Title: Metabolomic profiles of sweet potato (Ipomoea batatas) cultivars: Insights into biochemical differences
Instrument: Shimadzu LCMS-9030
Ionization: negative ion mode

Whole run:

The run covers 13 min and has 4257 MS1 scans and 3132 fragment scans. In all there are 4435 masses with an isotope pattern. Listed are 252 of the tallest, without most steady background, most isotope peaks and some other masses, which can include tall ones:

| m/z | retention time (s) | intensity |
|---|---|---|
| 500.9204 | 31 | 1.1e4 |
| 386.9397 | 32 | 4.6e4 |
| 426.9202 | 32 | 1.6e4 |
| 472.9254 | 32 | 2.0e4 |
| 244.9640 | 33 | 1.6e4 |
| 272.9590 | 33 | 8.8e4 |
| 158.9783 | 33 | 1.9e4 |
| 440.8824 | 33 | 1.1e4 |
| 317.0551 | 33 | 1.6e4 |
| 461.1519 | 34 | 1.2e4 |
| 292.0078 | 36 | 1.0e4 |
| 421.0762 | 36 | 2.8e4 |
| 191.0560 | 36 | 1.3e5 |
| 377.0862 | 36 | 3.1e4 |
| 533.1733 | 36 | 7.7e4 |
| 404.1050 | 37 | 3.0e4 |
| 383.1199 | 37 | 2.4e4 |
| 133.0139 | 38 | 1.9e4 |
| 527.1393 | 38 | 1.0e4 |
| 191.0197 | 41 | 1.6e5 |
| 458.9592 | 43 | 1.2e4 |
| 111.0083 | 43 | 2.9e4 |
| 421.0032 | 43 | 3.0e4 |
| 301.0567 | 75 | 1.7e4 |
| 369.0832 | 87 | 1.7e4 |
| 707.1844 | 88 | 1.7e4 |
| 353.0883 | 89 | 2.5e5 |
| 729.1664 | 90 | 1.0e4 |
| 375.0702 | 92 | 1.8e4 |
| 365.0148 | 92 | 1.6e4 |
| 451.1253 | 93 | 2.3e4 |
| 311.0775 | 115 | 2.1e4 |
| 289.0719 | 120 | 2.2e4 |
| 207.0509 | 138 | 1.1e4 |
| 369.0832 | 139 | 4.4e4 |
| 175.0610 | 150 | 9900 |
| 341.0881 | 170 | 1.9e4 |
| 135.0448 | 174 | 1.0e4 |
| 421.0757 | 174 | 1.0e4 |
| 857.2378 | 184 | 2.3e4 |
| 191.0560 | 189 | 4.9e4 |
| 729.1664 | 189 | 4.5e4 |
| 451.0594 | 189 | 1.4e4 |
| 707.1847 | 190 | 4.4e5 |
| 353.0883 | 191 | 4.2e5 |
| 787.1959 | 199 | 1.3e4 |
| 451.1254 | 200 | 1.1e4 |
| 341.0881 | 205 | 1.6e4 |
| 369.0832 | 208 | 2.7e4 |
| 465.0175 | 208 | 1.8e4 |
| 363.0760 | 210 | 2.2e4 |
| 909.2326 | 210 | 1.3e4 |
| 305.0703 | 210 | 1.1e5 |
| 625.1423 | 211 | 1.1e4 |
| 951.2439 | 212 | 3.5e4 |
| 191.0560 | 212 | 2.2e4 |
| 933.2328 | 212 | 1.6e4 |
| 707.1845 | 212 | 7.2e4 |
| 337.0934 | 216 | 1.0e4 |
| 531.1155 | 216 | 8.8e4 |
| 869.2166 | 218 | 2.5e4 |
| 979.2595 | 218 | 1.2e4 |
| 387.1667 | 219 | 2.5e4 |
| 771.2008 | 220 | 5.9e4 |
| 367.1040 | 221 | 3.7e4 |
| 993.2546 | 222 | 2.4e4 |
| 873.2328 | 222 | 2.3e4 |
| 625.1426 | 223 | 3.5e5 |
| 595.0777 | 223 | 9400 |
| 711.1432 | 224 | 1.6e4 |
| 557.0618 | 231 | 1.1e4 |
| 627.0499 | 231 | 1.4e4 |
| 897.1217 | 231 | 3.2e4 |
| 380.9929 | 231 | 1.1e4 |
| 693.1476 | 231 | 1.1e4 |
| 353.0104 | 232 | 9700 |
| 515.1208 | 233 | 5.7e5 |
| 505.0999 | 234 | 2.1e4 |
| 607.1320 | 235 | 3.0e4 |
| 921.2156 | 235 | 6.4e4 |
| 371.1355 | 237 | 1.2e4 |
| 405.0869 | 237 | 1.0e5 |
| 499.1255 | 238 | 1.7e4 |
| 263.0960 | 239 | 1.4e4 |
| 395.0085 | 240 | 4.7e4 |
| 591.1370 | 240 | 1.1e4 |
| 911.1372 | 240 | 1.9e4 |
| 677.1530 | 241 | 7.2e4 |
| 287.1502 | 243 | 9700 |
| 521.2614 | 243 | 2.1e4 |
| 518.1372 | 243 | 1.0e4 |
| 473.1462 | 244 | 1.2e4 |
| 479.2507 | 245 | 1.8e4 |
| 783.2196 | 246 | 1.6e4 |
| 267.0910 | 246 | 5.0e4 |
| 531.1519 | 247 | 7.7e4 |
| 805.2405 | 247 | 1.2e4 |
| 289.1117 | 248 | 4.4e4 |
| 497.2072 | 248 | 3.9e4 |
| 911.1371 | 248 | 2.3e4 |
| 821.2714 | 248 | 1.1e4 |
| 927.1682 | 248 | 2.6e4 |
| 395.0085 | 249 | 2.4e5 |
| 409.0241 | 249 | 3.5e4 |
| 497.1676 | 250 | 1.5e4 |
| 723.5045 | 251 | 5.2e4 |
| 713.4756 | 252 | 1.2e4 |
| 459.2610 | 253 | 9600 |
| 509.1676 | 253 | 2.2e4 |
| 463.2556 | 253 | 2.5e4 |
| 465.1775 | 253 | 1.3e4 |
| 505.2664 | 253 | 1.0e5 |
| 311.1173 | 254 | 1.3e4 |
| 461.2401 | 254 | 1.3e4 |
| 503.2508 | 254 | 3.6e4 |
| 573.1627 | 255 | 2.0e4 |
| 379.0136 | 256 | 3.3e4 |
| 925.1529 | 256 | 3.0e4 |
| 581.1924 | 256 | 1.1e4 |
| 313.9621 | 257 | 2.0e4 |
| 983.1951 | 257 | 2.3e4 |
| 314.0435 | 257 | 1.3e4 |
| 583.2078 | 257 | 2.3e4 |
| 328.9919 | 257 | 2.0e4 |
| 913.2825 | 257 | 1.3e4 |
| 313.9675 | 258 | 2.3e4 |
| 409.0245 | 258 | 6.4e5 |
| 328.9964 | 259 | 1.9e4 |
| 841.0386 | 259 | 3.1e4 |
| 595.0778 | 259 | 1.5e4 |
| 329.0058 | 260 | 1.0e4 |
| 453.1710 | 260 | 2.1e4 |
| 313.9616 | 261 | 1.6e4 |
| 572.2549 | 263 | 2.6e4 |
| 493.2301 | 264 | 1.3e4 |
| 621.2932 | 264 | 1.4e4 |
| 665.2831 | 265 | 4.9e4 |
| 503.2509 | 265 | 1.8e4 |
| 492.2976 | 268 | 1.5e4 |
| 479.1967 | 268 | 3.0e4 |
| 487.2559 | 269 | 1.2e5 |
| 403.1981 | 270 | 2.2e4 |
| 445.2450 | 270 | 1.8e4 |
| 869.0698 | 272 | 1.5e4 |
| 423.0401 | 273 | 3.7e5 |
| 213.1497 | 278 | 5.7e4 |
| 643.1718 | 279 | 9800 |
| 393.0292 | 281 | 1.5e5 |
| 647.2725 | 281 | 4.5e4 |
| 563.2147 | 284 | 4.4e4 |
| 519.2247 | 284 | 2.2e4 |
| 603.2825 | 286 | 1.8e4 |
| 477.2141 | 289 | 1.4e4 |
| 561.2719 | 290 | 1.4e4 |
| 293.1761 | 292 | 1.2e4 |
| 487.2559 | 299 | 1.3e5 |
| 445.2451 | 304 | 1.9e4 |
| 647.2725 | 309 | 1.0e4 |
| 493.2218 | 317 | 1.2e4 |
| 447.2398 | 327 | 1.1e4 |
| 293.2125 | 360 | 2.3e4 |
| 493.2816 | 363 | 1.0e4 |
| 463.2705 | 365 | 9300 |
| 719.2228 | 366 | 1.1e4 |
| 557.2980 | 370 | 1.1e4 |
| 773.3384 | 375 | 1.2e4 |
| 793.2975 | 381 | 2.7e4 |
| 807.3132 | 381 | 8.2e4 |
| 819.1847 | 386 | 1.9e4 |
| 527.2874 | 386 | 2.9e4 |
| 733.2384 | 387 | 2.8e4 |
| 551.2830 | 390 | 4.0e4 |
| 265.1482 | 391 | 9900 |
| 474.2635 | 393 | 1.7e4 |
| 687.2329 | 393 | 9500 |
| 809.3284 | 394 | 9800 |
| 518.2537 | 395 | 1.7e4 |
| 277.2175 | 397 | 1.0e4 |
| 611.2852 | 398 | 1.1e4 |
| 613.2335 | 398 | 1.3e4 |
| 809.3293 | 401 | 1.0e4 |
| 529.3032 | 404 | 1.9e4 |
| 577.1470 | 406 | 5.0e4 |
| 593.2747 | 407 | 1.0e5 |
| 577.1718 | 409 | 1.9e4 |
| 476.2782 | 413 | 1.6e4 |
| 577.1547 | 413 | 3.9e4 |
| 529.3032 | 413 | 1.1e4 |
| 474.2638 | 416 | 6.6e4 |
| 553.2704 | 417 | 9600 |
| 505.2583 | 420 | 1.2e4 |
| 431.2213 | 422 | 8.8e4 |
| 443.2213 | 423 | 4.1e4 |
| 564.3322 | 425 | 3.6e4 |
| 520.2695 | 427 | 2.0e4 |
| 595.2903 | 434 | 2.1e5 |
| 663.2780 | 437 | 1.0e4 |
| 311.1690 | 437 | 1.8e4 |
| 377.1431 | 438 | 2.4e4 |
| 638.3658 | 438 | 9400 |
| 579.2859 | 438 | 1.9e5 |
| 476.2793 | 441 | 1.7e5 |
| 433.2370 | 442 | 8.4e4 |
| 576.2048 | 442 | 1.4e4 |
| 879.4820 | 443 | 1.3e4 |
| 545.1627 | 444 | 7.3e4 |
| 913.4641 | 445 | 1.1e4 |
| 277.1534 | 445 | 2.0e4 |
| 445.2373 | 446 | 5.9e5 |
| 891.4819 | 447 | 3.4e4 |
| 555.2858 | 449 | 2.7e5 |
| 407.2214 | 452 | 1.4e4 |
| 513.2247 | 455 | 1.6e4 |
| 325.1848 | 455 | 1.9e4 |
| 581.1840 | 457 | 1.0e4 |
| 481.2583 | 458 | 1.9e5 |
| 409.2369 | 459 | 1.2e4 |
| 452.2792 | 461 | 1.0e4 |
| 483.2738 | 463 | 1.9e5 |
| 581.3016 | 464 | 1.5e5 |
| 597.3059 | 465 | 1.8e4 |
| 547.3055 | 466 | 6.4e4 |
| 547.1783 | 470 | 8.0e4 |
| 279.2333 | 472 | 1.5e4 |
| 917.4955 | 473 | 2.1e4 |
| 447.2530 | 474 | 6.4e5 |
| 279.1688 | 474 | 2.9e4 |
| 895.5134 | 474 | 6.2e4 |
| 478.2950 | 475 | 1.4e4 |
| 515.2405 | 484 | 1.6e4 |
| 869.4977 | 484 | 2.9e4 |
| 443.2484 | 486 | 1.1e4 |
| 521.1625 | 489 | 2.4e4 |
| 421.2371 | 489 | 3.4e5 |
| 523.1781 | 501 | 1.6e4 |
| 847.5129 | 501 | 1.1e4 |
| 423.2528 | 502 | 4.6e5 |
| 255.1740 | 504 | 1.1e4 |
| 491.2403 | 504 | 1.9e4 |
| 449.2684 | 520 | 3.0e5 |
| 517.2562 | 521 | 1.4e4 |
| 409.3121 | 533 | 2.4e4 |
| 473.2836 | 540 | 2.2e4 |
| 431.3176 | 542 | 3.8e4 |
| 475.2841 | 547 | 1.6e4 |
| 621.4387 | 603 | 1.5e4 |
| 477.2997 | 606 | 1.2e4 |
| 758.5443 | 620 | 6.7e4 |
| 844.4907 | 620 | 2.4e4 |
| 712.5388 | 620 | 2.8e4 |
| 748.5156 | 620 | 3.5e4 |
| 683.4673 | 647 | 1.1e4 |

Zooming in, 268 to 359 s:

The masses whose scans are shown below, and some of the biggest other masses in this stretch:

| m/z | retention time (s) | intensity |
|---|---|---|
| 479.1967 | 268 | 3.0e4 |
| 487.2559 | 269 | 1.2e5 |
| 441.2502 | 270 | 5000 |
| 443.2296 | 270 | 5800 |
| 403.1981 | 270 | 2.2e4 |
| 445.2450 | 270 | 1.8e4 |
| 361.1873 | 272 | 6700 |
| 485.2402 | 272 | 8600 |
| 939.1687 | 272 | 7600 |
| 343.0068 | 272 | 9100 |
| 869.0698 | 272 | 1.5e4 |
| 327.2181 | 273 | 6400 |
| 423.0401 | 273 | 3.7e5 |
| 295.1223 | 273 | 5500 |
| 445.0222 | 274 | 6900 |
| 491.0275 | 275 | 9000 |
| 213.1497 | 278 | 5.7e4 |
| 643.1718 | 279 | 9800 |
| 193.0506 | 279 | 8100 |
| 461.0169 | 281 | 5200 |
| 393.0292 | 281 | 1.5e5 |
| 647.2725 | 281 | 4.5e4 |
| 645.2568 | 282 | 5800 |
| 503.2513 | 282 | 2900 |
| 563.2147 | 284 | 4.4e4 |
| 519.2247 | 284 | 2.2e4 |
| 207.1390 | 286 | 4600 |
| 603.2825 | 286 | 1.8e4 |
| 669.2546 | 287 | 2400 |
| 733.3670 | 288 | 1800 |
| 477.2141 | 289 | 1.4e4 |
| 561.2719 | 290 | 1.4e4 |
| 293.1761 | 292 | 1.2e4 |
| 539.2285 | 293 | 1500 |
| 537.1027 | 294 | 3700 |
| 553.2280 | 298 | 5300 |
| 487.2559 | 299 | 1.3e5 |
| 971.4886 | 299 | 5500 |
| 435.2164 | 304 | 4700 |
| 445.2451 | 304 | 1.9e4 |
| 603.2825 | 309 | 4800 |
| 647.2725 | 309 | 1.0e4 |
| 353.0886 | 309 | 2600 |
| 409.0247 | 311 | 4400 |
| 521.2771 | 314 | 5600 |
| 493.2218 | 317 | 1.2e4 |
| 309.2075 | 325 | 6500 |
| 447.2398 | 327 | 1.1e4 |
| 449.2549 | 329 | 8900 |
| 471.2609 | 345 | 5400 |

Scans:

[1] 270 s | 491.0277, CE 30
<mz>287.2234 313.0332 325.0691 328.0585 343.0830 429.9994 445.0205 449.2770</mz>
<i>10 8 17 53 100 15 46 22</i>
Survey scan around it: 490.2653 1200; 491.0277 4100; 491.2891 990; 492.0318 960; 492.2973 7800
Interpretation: Ion formula C19H16NaO12S-; adduct and structure open. Another ion of the same compound would help confirm this.
Peak assignments:
- 325.0691 C16H14NaO6-
- 328.0585 C17H12O7-•
- 343.0830 C18H15O7-
- 445.0205 C18H14NaO10S- (loss of CH2O2)

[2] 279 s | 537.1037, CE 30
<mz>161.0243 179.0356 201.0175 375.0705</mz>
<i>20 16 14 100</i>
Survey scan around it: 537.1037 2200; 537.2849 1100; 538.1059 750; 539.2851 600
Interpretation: Best ion formula, uncertain: C27H21O12-.
Peak assignments:
- 161.0243 C9H5O3-
- 179.0356 C9H7O4-
- 375.0705 C18H15O9-

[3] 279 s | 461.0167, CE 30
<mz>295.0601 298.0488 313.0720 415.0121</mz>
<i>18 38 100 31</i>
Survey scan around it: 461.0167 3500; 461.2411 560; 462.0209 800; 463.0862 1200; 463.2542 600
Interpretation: Ion formula C18H14NaO11S-; adduct and structure open. Another ion of the same compound would help confirm this.
Peak assignments:
- 295.0601 C17H11O5-
- 298.0488 C16H10O6-•
- 313.0720 C17H13O6-
- 415.0121 C17H12NaO9S- (loss of CH2O2)

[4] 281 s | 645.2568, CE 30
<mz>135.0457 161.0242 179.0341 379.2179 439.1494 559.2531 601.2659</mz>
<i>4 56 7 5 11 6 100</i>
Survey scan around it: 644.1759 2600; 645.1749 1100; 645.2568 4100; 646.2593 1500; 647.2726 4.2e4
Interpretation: Best ion formula, uncertain: C33H41O13-.
Peak assignments:
- 161.0242 C9H5O3-
- 179.0341 C9H7O4-
- 559.2531 C30H39O10- (loss of C3H2O3)
- 601.2659 C32H41O11- (loss of CO2)

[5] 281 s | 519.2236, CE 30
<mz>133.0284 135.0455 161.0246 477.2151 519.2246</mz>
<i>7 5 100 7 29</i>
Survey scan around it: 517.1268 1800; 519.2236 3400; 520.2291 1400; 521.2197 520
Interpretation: Best ion formula, uncertain: C27H35O10-.
Peak assignments:
- 133.0284 C8H5O2-
- 135.0455 C8H7O2-
- 161.0246 C9H5O3-
- 519.2246 C27H35O10- (precursor)

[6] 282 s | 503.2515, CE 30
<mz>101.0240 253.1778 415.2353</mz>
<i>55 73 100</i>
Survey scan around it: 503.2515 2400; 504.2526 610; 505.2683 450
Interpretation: Best ion formula, uncertain: C24H39O11-.
Peak assignments:
- 101.0240 C4H5O3-
- 415.2353 C21H35O8- (loss of C3H4O3)

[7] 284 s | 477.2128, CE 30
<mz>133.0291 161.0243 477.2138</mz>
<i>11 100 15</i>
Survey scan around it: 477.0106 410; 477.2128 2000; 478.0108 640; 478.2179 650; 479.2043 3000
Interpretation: Likely formula C25H34O9 ([M-H]-, ion C25H33O9-).
Peak assignments:
- 133.0291 C8H5O2-
- 161.0243 C9H5O3-
- 477.2138 C25H33O9- (precursor)

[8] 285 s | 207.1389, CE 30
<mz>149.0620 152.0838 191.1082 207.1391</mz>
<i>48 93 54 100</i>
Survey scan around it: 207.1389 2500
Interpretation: Likely formula C13H20O2 ([M-H]-, ion C13H19O2-).
Peak assignments:
- 152.0838 C9H12O2-•
- 191.1082 C12H15O2- (loss of CH4)
- 207.1391 C13H19O2- (precursor)
Chance of each structure for C13H20O2 [M-H]-:
- 3-hexyl-5-methoxyphenol, CCCCCCc1cc(O)cc(OC)c1: 0.06
- Cc1c(O)c(C(C)C)cc(O)c1C(C)C (in silico): 0.05
- not listed: 0.89

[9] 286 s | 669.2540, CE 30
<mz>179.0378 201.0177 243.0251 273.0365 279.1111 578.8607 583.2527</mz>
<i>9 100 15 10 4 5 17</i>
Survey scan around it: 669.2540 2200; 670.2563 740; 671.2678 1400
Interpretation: Best ion formula, uncertain: C33H42NaO13-. Another ion of the same compound would help confirm this.
Peak assignments:
- 201.0177 C9H6NaO4-
- 273.0365 C12H10NaO6-
- 583.2527 C30H40NaO10- (loss of C3H2O3)

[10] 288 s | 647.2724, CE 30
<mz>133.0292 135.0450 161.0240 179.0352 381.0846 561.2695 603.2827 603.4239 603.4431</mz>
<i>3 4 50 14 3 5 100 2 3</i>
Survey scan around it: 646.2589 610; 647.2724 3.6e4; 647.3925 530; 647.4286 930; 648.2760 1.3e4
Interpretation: Likely formula C33H44O13 ([M-H]-, ion C33H43O13-).
Peak assignments:
- 161.0240 C9H5O3-
- 179.0352 C9H7O4-
- 561.2695 C30H41O10- (loss of C3H2O3)
- 603.2827 C32H43O11- (loss of CO2)

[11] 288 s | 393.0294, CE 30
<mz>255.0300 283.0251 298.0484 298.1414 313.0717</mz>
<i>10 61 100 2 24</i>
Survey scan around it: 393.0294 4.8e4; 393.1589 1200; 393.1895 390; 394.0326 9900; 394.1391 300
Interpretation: Likely formula C17H14O9S ([M-H]-, ion C17H13O9S-).
Peak assignments:
- 298.0484 C16H10O6-•
- 313.0717 C17H13O6- (loss of SO3)

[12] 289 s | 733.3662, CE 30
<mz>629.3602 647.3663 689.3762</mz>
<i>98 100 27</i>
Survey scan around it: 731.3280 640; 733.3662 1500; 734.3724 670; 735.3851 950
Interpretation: Best ion formula, uncertain: C35H57O16-.
Peak assignments:
- 647.3663 C32H55O13- (loss of C3H2O3)
- 689.3762 C34H57O14- (loss of CO2)

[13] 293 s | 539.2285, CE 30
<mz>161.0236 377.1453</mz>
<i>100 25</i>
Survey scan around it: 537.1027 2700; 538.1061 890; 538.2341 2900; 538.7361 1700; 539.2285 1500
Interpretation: Best ion formula, uncertain: C24H40ClO11-. Another ion of the same compound would help confirm this.
Peak assignments:
- 161.0236 C9H5O3-
- 377.1453 C16H25O10-

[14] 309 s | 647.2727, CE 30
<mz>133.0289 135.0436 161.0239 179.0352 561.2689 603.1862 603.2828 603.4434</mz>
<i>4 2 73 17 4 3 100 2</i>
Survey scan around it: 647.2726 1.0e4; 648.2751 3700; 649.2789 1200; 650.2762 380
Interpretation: Likely formula C33H44O13 ([M-H]-, ion C33H43O13-).
Peak assignments:
- 133.0289 C8H5O2-
- 161.0239 C9H5O3-
- 179.0352 C9H7O4-
- 561.2689 C30H41O10- (loss of C3H2O3)
- 603.2828 C32H43O11- (loss of CO2)

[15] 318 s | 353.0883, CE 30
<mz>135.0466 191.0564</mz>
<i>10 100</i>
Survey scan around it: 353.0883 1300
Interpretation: [M-H]- of C16H18O9, probably Chlorogenic Acid, O=C(C=Cc1ccc(O)c(O)c1)OC1CC(O)(C(=O)O)CC(O)C1O.
Peak assignments:
- 191.0564 C7H11O6- quinate
Chance of each structure for C16H18O9 [M-H]-:
- Chlorogenic Acid, O=C(C=Cc1ccc(O)c(O)c1)OC1CC(O)(C(=O)O)CC(O)C1O: 0.78
- Cryptochlorogenic acid, O=C(C=Cc1ccc(O)c(O)c1)OC1C(O)CC(O)(C(=O)O)CC1O: 0.07
- 1-Caffeoylquinic acid, O=C(C=Cc1ccc(O)c(O)c1)OC1(C(=O)O)CC(O)C(O)C(O)C1: 0.04
- not listed: 0.11

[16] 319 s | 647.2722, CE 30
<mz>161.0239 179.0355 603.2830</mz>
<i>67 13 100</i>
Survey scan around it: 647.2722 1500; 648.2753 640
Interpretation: Likely formula C33H44O13 ([M-H]-, ion C33H43O13-).
Peak assignments:
- 161.0239 C9H5O3-
- 179.0355 C9H7O4-
- 603.2830 C32H43O11- (loss of CO2)

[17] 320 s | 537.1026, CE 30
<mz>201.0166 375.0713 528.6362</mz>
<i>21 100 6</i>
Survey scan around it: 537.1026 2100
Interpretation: [M+Na-2H]- of C25H24O12, probably 3,4-di-O-caffeoylquinic acid, O=C(C=Cc1ccc(O)c(O)c1)OC1CC(O)(C(=O)O)CC(O)C1OC(=O)C=Cc1ccc(O)c(O)c1. Another ion of the same compound would help confirm this.
Peak assignments:
- 201.0166 C9H6NaO4-
- 375.0713 C18H15O9-

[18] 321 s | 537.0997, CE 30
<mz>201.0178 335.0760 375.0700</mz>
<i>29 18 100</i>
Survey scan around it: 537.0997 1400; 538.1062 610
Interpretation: Tentatively 3,4-di-O-caffeoylquinic acid, O=C(C=Cc1ccc(O)c(O)c1)OC1CC(O)(C(=O)O)CC(O)C1OC(=O)C=Cc1ccc(O)c(O)c1 (C25H24O12, [M+Na-2H]-). Another ion of the same compound would help confirm this.

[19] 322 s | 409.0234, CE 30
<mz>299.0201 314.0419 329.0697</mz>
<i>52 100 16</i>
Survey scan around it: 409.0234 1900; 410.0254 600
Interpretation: Likely formula C17H14O10S ([M-H]-, ion C17H13O10S-). Class: Flavonoids.
Peak assignments:
- 314.0419 C16H10O7-•

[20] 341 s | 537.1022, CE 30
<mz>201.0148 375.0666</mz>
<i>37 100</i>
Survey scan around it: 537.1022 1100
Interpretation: Ion formula C25H22NaO12-; adduct and structure open. Another ion of the same compound would help confirm this.

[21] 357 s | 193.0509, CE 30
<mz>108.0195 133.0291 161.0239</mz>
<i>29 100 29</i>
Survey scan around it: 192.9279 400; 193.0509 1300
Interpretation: Ion formula C10H9O4-; adduct and structure open.
Peak assignments:
- 133.0291 C8H5O2- (loss of C2H4O2)
- 161.0239 C9H5O3- (loss of CH4O)

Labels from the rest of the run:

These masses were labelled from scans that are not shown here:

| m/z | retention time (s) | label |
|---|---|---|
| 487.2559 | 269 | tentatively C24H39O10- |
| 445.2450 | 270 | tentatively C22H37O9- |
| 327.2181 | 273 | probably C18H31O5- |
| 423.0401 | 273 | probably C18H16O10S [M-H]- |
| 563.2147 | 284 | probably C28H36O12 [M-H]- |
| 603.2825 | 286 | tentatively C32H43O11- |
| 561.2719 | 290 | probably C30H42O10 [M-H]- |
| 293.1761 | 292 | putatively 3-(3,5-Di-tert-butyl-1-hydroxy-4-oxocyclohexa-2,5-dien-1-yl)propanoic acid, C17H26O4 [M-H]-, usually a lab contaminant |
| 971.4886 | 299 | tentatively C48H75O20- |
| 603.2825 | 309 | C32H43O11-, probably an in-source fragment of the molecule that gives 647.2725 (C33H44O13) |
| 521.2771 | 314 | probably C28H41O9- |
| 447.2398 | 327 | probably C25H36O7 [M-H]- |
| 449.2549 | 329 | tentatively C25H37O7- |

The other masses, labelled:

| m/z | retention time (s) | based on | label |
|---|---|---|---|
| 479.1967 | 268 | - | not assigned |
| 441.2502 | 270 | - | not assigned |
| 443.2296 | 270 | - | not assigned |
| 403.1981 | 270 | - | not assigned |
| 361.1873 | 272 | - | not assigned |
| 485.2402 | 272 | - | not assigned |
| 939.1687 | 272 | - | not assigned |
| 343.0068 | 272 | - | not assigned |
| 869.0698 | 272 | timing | probably [2M+Na-2H]- of the molecule that gives 423.0401 (C18H16O10S) |
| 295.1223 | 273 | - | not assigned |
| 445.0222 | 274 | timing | probably [M+Na-2H]- of the molecule that gives 423.0401 (C18H16O10S) |
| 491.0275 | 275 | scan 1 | probably C19H16NaO12S- |
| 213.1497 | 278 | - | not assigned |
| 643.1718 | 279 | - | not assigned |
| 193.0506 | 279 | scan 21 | C10H9O4- |
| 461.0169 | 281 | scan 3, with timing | probably [M-H+HCOONa]- of the molecule that gives 393.0292 (C17H14O9S) |
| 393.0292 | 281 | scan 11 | probably C17H14O9S [M-H]- |
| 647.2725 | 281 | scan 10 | probably C33H44O13 [M-H]- |
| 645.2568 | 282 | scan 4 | tentatively C33H41O13- |
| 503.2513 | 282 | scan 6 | tentatively C24H39O11- |
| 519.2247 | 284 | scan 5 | tentatively C27H35O10- |
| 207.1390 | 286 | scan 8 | probably C13H20O2 [M-H]- |
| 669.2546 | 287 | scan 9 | tentatively C33H42NaO13- |
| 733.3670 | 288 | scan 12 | tentatively C35H57O16- |
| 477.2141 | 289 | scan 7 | probably C25H34O9 [M-H]- |
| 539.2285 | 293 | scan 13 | tentatively C24H40ClO11- |
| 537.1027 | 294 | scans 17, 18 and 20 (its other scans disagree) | likely 3,4-di-O-caffeoylquinic acid, C25H24O12 [M+Na-2H]- |
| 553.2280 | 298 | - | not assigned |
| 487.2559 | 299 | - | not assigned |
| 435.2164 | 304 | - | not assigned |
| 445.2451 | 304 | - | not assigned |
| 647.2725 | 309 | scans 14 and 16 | probably C33H44O13 [M-H]- |
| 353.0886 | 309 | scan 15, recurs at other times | likely Chlorogenic Acid, C16H18O9 [M-H]- (perhaps background, or a peak's tail) |
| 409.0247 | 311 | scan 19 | probably C17H14O10S [M-H]- |
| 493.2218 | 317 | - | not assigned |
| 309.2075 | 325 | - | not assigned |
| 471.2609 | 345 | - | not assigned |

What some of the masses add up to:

- At 273 s, 3 masses probably come from one molecule, C18H16O10S: 423.0401 [M-H]-, 445.0222 [M+Na-2H]- and 869.0698 [2M+Na-2H]-.
- At 281 s, 2 masses probably come from one molecule, C17H14O9S: 393.0292 [M-H]- and 461.0169 [M-H+HCOONa]-.
- At 309 s, 2 masses probably come from one molecule, C33H44O13: 647.2725 [M-H]- and 603.2825 fragment.